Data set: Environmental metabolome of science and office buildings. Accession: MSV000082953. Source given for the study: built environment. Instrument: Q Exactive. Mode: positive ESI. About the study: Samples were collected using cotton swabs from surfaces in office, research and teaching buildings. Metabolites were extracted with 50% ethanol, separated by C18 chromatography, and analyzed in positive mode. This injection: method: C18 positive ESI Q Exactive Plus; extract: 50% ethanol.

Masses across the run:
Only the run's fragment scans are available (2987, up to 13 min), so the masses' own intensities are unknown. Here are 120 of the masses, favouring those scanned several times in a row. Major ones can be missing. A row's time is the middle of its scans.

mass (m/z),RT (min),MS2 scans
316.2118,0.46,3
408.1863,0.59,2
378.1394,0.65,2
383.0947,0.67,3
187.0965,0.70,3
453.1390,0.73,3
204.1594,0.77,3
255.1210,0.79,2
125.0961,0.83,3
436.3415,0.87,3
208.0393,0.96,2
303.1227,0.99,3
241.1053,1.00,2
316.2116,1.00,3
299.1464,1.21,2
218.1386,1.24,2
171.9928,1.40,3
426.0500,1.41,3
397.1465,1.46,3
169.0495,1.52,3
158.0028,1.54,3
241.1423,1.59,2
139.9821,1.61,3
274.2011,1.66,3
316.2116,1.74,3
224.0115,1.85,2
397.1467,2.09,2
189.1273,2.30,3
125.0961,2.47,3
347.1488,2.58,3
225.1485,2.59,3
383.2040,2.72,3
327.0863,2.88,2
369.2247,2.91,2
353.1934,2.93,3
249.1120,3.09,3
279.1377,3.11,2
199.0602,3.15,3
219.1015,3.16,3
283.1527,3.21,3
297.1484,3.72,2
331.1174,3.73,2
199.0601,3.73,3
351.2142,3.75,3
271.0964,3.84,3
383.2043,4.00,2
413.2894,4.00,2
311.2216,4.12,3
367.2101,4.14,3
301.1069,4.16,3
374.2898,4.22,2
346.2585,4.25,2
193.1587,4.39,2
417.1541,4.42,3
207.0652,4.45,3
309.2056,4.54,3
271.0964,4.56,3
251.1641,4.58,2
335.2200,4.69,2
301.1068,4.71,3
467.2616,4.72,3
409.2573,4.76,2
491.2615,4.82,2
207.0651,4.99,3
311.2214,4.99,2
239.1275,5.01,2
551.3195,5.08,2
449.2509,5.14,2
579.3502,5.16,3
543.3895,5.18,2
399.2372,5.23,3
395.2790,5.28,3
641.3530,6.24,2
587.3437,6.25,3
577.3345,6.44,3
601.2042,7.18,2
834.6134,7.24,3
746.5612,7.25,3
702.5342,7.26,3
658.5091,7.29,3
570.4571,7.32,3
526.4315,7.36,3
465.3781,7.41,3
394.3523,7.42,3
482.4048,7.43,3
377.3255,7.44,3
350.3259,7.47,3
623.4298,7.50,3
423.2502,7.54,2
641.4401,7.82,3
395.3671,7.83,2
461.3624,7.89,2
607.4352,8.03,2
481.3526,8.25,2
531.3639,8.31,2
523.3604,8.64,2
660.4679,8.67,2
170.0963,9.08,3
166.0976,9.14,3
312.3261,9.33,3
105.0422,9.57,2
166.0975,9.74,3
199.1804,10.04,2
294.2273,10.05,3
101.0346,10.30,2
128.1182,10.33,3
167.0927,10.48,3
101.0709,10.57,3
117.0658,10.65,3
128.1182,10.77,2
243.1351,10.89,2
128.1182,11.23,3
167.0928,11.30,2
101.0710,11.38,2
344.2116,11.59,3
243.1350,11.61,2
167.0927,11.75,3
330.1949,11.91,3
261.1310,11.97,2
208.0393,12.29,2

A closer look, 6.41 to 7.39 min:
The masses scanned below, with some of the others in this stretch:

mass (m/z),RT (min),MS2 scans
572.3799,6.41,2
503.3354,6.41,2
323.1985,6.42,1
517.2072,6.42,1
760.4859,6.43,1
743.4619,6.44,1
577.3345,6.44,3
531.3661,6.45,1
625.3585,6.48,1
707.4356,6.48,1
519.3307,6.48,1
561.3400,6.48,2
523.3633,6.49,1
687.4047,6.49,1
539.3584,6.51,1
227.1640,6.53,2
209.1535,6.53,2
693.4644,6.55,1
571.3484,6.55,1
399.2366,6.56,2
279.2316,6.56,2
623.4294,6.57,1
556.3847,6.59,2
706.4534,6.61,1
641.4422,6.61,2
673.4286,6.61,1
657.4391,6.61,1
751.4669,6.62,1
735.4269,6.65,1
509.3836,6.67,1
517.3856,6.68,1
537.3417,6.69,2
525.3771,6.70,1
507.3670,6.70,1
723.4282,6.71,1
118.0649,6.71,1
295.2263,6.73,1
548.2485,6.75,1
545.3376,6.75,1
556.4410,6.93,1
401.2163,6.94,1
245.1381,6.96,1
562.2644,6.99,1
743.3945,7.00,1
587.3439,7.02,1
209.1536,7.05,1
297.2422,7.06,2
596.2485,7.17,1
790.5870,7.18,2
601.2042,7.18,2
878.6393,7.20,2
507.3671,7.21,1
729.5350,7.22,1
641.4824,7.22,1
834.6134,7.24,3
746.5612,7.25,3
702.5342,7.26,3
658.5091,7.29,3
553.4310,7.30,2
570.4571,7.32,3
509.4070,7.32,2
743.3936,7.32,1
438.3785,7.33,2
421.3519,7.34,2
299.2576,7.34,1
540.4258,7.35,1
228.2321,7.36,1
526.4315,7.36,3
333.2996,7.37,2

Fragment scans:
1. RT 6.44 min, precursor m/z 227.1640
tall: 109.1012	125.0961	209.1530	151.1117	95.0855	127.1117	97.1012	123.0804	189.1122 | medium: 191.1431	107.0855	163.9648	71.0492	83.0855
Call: C13H23O3+; most likely C13H22O3 as [M+H]+. No structure assigned.
Assigned peaks: 71.0492 C4H7O+; 83.0855 C6H11+; 95.0855 C7H11+; 97.1012 C7H13+; 107.0855 C8H11+; 109.1012 C8H13+; 123.0804 C8H11O+; 127.1117 C8H15O+; 151.1117 C10H15O+; 191.1431 C13H19O+; 209.1530 C13H21O2+

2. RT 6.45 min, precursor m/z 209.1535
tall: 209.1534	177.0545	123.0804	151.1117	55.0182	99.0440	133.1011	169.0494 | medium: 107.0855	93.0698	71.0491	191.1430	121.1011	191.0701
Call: C13H21O2+; most likely C13H20O2 as [M+H]+. No structure assigned.
Assigned peaks: 55.0182 C3H3O+; 71.0491 C4H7O+; 93.0698 C7H9+; 99.0440 C5H7O2+; 107.0855 C8H11+; 123.0804 C8H11O+; 133.1011 C10H13+; 151.1117 C10H15O+; 191.1430 C13H19O+; 209.1534 precursor

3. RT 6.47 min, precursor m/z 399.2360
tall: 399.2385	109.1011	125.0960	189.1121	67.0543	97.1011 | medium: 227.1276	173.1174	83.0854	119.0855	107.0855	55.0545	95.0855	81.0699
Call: C21H35O7+; most likely C21H34O7 as [M+H]+. No structure assigned.
Assigned peaks: 55.0545 C4H7+; 67.0543 C5H7+; 81.0699 C6H9+; 83.0854 C6H11+; 95.0855 C7H11+; 97.1011 C7H13+; 107.0855 C8H11+; 109.1011 C8H13+; 119.0855 C9H11+; 173.1174 C9H17O3+; 189.1121 C9H17O4+; 227.1276 C12H19O4+; 399.2385 precursor

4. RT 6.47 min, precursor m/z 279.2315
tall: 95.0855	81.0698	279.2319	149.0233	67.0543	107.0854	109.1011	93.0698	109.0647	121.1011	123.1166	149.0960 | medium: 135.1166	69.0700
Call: A weak lead: FA 18:2;O, C18H32O3, [M+H-H2O]+.
Assigned peaks: 67.0543 C5H7+; 69.0700 C5H9+; 81.0698 C6H9+; 93.0698 C7H9+; 95.0855 C7H11+; 107.0854 C8H11+; 109.0647 C7H9O+; 109.1011 C8H13+; 123.1166 C9H15+; 135.1166 C10H15+; 149.0960 C10H13O+; 279.2319 precursor

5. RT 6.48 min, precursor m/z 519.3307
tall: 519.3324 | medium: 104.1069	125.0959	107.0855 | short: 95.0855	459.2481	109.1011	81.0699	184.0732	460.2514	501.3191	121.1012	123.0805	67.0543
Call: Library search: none. Formula candidates: C29H44N4NaO3+ 0.09. Precursor loses H2O to 501.3191. Low-mass fragments fit 123.0805 C8H11O+, 109.1011 C8H13+, 107.0855 C8H11+, 104.1069 C5H14NO+, 95.0855 C7H11+, 81.0699 C6H9+, 67.0543 C5H7+.

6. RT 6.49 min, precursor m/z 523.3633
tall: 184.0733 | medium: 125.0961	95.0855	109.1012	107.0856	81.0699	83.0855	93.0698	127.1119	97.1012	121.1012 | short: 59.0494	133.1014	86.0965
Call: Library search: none. Formula: undetermined. Low-mass fragments fit 133.1014 C10H13+, 127.1119 C8H15O+, 109.1012 C8H13+, 107.0856 C8H11+, 97.1012 C7H13+, 95.0855 C7H11+, 93.0698 C7H9+, 86.0965 C5H12N+, 83.0855 C6H11+, 81.0699 C6H9+, 59.0494 C3H7O+.

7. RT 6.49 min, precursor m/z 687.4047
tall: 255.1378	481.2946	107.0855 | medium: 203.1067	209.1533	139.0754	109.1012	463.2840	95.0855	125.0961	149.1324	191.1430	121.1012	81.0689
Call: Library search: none. Formula candidates: C46H55O5+ 0.32. Low-mass fragments fit 149.1324 C11H17+, 139.0754 C8H11O2+, 109.1012 C8H13+, 107.0855 C8H11+, 95.0855 C7H11+.

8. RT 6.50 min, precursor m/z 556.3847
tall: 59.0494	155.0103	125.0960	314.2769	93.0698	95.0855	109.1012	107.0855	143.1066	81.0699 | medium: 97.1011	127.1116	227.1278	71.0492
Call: Tentative composition C30H54NO8+. Another ion of the same compound would help confirm this.
Assigned peaks: 59.0494 C3H7O+; 71.0492 C4H7O+; 81.0699 C6H9+; 93.0698 C7H9+; 95.0855 C7H11+; 97.1011 C7H13+; 107.0855 C8H11+; 109.1012 C8H13+; 127.1116 C8H15O+; 143.1066 C8H15O2+; 227.1278 C12H19O4+

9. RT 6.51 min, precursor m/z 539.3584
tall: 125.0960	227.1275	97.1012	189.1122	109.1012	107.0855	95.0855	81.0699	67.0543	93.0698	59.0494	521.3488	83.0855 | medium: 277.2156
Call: Tentative composition C30H51O8+.
Assigned peaks: 59.0494 C3H7O+; 67.0543 C5H7+; 81.0699 C6H9+; 83.0855 C6H11+; 93.0698 C7H9+; 95.0855 C7H11+; 97.1012 C7H13+; 107.0855 C8H11+; 109.1012 C8H13+; 189.1122 C9H17O4+; 227.1275 C12H19O4+; 277.2156 C18H29O2+

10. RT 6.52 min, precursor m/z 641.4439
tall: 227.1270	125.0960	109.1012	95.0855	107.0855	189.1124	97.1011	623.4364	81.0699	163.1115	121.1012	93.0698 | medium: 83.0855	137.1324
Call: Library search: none. Formula candidates: C36H65O7S+ 0.23; C36H67O5P2+ 0.11. Low-mass fragments fit 163.1115 C11H15O+, 137.1324 C10H17+, 109.1012 C8H13+, 107.0855 C8H11+, 97.1011 C7H13+, 95.0855 C7H11+, 93.0698 C7H9+, 83.0855 C6H11+, 81.0699 C6H9+.

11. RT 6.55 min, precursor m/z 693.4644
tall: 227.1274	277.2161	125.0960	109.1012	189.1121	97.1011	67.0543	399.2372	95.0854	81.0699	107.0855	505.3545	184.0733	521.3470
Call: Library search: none. Formula candidates: C33H65N4O11+ 0.14. Low-mass fragments fit 109.1012 C8H13+, 107.0855 C8H11+, 97.1011 C7H13+, 95.0854 C7H11+, 81.0699 C6H9+, 67.0543 C5H7+.

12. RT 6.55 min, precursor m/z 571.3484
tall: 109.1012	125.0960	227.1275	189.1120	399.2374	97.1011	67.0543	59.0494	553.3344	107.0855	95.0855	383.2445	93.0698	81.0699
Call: Tentative composition C30H51O10+.
Assigned peaks: 59.0494 C3H7O+; 67.0543 C5H7+; 81.0699 C6H9+; 93.0698 C7H9+; 95.0855 C7H11+; 97.1011 C7H13+; 107.0855 C8H11+; 109.1012 C8H13+; 189.1120 C9H17O4+; 227.1275 C12H19O4+; 399.2374 C21H35O7+

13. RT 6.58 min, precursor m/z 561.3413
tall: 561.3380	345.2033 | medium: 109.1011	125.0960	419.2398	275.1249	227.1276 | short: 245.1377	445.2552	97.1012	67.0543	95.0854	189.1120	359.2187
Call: Tentative composition C30H50NaO8+.
Assigned peaks: 67.0543 C5H7+; 95.0854 C7H11+; 97.1012 C7H13+; 109.1011 C8H13+; 189.1120 C9H17O4+; 227.1276 C12H19O4+; 245.1377 C12H21O5+; 275.1249 C14H20NaO4+; 345.2033 C19H30NaO4+; 359.2187 C20H32NaO4+; 419.2398 C22H36NaO6+; 445.2552 C24H38NaO6+; 561.3380 precursor

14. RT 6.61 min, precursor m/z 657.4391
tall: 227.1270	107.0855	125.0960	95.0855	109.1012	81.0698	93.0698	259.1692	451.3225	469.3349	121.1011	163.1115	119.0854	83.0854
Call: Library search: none. Formula candidates: C36H65O8S+ 0.10. Low-mass fragments fit 163.1115 C11H15O+, 119.0854 C9H11+, 109.1012 C8H13+, 107.0855 C8H11+, 95.0855 C7H11+, 93.0698 C7H9+, 83.0854 C6H11+, 81.0698 C6H9+.

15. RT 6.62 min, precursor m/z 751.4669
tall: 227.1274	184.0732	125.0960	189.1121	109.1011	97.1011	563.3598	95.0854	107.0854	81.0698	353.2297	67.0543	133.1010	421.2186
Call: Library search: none. Formula: undetermined. Low-mass fragments fit 133.1010 C10H13+, 109.1011 C8H13+, 107.0854 C8H11+, 97.1011 C7H13+, 95.0854 C7H11+, 81.0698 C6H9+, 67.0543 C5H7+.

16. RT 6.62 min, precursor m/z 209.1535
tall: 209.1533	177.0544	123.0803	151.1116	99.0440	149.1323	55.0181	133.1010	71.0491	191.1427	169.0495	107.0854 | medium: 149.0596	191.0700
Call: C13H21O2+; most likely C13H20O2 as [M+H]+. No structure assigned.
Assigned peaks: 55.0181 C3H3O+; 71.0491 C4H7O+; 99.0440 C5H7O2+; 107.0854 C8H11+; 123.0803 C8H11O+; 133.1010 C10H13+; 149.1323 C11H17+; 151.1116 C10H15O+; 191.1427 C13H19O+; 209.1533 precursor
Ranked candidates for C13H20O2 [M+H]+: CC(=O)C=CC12OC1(C)CCCC2(C)C: 21%; 3,5,5-trimethyl-4-(3-oxobutyl)cyclohex-2-en-1-one, CC(=O)CCC1C(C)=CC(=O)CC1(C)C: 9%; none of these: 70%

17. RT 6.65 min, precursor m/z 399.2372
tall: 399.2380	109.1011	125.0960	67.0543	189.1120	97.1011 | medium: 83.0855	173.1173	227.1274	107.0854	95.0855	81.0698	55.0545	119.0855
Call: C21H35O7+; most likely C21H34O7 as [M+H]+. No structure assigned.
Assigned peaks: 55.0545 C4H7+; 67.0543 C5H7+; 81.0698 C6H9+; 83.0855 C6H11+; 95.0855 C7H11+; 97.1011 C7H13+; 107.0854 C8H11+; 109.1011 C8H13+; 119.0855 C9H11+; 173.1173 C9H17O3+; 189.1120 C9H17O4+; 227.1274 C12H19O4+; 399.2380 precursor

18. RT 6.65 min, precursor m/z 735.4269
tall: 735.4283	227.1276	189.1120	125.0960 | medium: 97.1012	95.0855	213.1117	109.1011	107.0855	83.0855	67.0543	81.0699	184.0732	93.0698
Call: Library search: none. Formula candidates: C35H63N2O14+ 0.26. Low-mass fragments fit 109.1011 C8H13+, 107.0855 C8H11+, 97.1012 C7H13+, 95.0855 C7H11+, 93.0698 C7H9+, 83.0855 C6H11+, 81.0699 C6H9+, 67.0543 C5H7+.

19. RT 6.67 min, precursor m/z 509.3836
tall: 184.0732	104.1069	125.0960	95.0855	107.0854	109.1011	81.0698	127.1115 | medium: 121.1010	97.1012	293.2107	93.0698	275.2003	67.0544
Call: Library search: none. Formula: undetermined. Low-mass fragments fit 127.1115 C8H15O+, 109.1011 C8H13+, 107.0854 C8H11+, 104.1069 C5H14NO+, 97.1012 C7H13+, 95.0855 C7H11+, 93.0698 C7H9+, 81.0698 C6H9+, 67.0544 C5H7+.

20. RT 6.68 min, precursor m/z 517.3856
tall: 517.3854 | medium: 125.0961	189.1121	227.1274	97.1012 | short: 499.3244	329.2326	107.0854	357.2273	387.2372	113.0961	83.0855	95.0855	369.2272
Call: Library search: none. Formula candidates: C27H53N2O7+ 0.26. Low-mass fragments fit 113.0961 C7H13O+, 107.0854 C8H11+, 97.1012 C7H13+, 95.0855 C7H11+, 83.0855 C6H11+.

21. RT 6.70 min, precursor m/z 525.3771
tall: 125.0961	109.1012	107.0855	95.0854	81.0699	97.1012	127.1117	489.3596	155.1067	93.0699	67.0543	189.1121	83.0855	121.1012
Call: C30H53O7+; most likely C30H52O7 as [M+H]+. No structure assigned.
Assigned peaks: 67.0543 C5H7+; 81.0699 C6H9+; 83.0855 C6H11+; 93.0699 C7H9+; 95.0854 C7H11+; 97.1012 C7H13+; 107.0855 C8H11+; 109.1012 C8H13+; 127.1117 C8H15O+; 155.1067 C9H15O2+; 189.1121 C9H17O4+

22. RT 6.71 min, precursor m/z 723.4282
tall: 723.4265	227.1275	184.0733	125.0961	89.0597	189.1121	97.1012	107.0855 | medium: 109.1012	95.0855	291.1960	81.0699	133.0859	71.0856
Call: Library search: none. Formula candidates: C32H68O15P+ 0.46; C37H64NaO12+ 0.13. Low-mass fragments fit 133.0859 C6H13O3+, 109.1012 C8H13+, 107.0855 C8H11+, 97.1012 C7H13+, 95.0855 C7H11+, 89.0597 C4H9O2+, 81.0699 C6H9+, 71.0856 C5H11+.

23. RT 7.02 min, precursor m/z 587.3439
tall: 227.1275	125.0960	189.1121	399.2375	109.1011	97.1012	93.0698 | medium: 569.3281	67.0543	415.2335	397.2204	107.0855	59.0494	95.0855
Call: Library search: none. Formula candidates: C31H47N4O7+ 0.57; C30H51O11+ 0.10. Under C31H47N4O7+: fragment formulas: 415.2335 C22H31N4O4+, 227.1275 C12H19O4+, 189.1121 C9H17O4+, 109.1011 C8H13+, 107.0855 C8H11+, 97.1012 C7H13+, 95.0855 C7H11+, 93.0698 C7H9+, 67.0543 C5H7+, 59.0494 C3H7O+.

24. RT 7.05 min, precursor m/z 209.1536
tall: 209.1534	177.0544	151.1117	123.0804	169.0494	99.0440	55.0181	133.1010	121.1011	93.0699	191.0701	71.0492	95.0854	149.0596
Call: C13H21O2+; most likely C13H20O2 as [M+H]+. No structure assigned.
Assigned peaks: 55.0181 C3H3O+; 71.0492 C4H7O+; 93.0699 C7H9+; 95.0854 C7H11+; 99.0440 C5H7O2+; 123.0804 C8H11O+; 133.1010 C10H13+; 151.1117 C10H15O+; 209.1534 precursor

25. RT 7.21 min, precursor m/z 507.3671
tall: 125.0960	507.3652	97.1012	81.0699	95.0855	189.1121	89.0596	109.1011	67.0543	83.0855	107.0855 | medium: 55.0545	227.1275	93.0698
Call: Ion formula C30H51O6+; adduct and structure open.
Assigned peaks: 55.0545 C4H7+; 67.0543 C5H7+; 81.0699 C6H9+; 83.0855 C6H11+; 93.0698 C7H9+; 95.0855 C7H11+; 97.1012 C7H13+; 107.0855 C8H11+; 109.1011 C8H13+; 189.1121 C9H17O4+; 227.1275 C12H19O4+; 507.3652 precursor

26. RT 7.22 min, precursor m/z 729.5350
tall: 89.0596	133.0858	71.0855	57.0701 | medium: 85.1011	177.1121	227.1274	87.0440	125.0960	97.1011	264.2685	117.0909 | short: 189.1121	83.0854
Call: C37H77O13+; most likely C37H76O13 as [M+H]+. No structure assigned.
Assigned peaks: 57.0701 C4H9+; 71.0855 C5H11+; 83.0854 C6H11+; 85.1011 C6H13+; 87.0440 C4H7O2+; 89.0596 C4H9O2+; 97.1011 C7H13+; 117.0909 C6H13O2+; 133.0858 C6H13O3+; 177.1121 C8H17O4+; 189.1121 C9H17O4+; 227.1274 C12H19O4+

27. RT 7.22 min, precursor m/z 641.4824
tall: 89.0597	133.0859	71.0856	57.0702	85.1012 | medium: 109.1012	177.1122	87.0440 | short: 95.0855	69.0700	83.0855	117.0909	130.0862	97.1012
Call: C33H69O11+; most likely C33H68O11 as [M+H]+. No structure assigned.
Assigned peaks: 57.0702 C4H9+; 69.0700 C5H9+; 71.0856 C5H11+; 83.0855 C6H11+; 85.1012 C6H13+; 87.0440 C4H7O2+; 89.0597 C4H9O2+; 95.0855 C7H11+; 97.1012 C7H13+; 109.1012 C8H13+; 117.0909 C6H13O2+; 133.0859 C6H13O3+; 177.1122 C8H17O4+

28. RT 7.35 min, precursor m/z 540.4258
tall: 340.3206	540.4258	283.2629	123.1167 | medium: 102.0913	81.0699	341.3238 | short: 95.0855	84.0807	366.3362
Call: C31H58NO6+; most likely C31H57NO6 as [M+H]+. No structure assigned. Class: Fatty Acyls.
Assigned peaks: 81.0699 C6H9+; 84.0807 C5H10N+; 95.0855 C7H11+; 102.0913 C5H12NO+; 123.1167 C9H15+; 283.2629 C18H35O2+; 340.3206 C21H42NO2+; 366.3362 C23H44NO2+; 540.4258 precursor
Ranked candidates for C31H57NO6 [M+H]+: CCCCCCCCCCCCCCCC(=O)OCCN1C(C)(C)CC(OC(=O)CCC(=O)O)CC1(C)C (in silico): 23%; none of these: 77%

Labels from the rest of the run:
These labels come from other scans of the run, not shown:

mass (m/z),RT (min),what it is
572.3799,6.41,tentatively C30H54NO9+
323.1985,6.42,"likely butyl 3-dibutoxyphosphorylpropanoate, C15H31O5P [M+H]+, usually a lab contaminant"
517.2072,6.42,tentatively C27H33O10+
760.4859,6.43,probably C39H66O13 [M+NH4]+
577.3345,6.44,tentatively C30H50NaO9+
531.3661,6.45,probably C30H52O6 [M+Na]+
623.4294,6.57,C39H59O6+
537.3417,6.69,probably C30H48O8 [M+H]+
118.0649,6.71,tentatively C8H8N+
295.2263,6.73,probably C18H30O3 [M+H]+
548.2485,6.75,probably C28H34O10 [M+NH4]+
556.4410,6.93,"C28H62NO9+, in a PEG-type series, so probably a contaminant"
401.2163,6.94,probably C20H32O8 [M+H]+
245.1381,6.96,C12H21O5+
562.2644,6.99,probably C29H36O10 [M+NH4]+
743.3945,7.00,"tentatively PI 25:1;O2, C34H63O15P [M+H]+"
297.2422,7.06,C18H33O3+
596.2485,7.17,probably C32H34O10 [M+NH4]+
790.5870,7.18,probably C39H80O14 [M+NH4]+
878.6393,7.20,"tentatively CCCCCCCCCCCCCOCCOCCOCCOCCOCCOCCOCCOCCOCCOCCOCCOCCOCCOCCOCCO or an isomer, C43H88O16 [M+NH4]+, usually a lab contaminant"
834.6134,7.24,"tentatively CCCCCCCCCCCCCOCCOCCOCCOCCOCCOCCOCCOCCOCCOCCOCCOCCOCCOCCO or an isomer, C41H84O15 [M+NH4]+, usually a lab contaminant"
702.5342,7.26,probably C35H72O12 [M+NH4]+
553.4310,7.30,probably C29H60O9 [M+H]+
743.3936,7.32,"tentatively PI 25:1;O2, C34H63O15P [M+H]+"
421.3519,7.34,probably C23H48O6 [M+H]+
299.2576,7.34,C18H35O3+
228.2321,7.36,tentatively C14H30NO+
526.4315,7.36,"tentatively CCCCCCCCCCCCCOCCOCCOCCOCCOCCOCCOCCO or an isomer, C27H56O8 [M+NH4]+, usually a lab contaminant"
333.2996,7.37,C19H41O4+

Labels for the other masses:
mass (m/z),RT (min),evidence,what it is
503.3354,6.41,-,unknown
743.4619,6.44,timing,probably [M+H]+ of the molecule that gives 760.4859 (C39H66O13)
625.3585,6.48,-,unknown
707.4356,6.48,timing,probably [M+H-2H2O]+ of the molecule that gives 760.4859 (C39H66O13)
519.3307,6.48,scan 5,unknown
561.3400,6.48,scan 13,tentatively C30H50NaO8+
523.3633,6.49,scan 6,unknown
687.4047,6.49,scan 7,unknown
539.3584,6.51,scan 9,tentatively C30H51O8+
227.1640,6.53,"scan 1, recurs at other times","probably C13H22O3 [M+H]+ (perhaps background, or a peak's tail)"
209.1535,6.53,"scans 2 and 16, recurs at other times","probably C13H20O2 [M+H]+ (perhaps background, or a peak's tail)"
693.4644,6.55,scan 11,unknown
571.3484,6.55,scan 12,tentatively C30H51O10+
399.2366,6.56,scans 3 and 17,probably C21H34O7 [M+H]+
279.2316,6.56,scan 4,"tentatively FA 18:2;O, C18H32O3 [M+H-H2O]+"
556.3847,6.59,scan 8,tentatively C30H54NO8+
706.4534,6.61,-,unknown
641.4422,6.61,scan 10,unknown
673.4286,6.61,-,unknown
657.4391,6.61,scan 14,unknown
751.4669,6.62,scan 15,unknown
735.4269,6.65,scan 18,unknown
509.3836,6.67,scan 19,unknown
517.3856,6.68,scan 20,unknown
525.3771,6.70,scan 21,probably C30H52O7 [M+H]+
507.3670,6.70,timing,probably [M+H-H2O]+ of the molecule that gives 525.3771 (C30H52O7)
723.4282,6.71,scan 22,unknown
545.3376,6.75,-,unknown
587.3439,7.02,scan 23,unknown
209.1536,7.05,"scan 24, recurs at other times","probably C13H20O2 [M+H]+ (perhaps background, or a peak's tail)"
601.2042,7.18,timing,probably [M+Na]+ of the molecule that gives 596.2485 (C32H34O10)
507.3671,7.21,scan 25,C30H51O6+
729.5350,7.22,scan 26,probably C37H76O13 [M+H]+
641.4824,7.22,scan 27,probably C33H68O11 [M+H]+
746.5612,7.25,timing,probably [M+NH4]+ of the molecule that gives 729.5350 (C37H76O13)
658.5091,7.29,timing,probably [M+NH4]+ of the molecule that gives 641.4824 (C33H68O11)
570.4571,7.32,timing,probably [M+NH4]+ of the molecule that gives 553.4310 (C29H60O9)
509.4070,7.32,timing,"probably [M+H]+ of the molecule that gives 526.4315 (tentatively CCCCCCCCCCCCCOCCOCCOCCOCCOCCOCCOCCO or an isomer), usually a lab contaminant"
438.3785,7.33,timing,probably [M+NH4]+ of the molecule that gives 421.3519 (C23H48O6)
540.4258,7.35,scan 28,probably C31H57NO6 [M+H]+

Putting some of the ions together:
- At 6.43 min, 3 masses probably come from one molecule, C39H66O13: 760.4859 [M+NH4]+, 743.4619 [M+H]+ and 707.4356 [M+H-2H2O]+.
- At 6.70 min, 2 masses probably come from one molecule, C30H52O7: 525.3771 [M+H]+ and 507.3670 [M+H-H2O]+.
- At 7.17 min, 2 masses probably come from one molecule, C32H34O10: 596.2485 [M+NH4]+ and 601.2042 [M+Na]+.
- At 7.22 min, 2 masses probably come from one molecule, C37H76O13: 729.5350 [M+H]+ and 746.5612 [M+NH4]+.
- At 7.22 min, 2 masses probably come from one molecule, C33H68O11: 641.4824 [M+H]+ and 658.5091 [M+NH4]+.
- At 7.30 min, 2 masses probably come from one molecule, C29H60O9: 553.4310 [M+H]+ and 570.4571 [M+NH4]+.
- At 7.34 min, 2 masses probably come from one molecule, C23H48O6: 421.3519 [M+H]+ and 438.3785 [M+NH4]+.
- At 7.36 min, 2 masses probably come from one molecule, tentatively CCCCCCCCCCCCCOCCOCCOCCOCCOCCOCCOCCO or an isomer (C27H56O8), usually a lab contaminant: 526.4315 [M+NH4]+ and 509.4070 [M+H]+.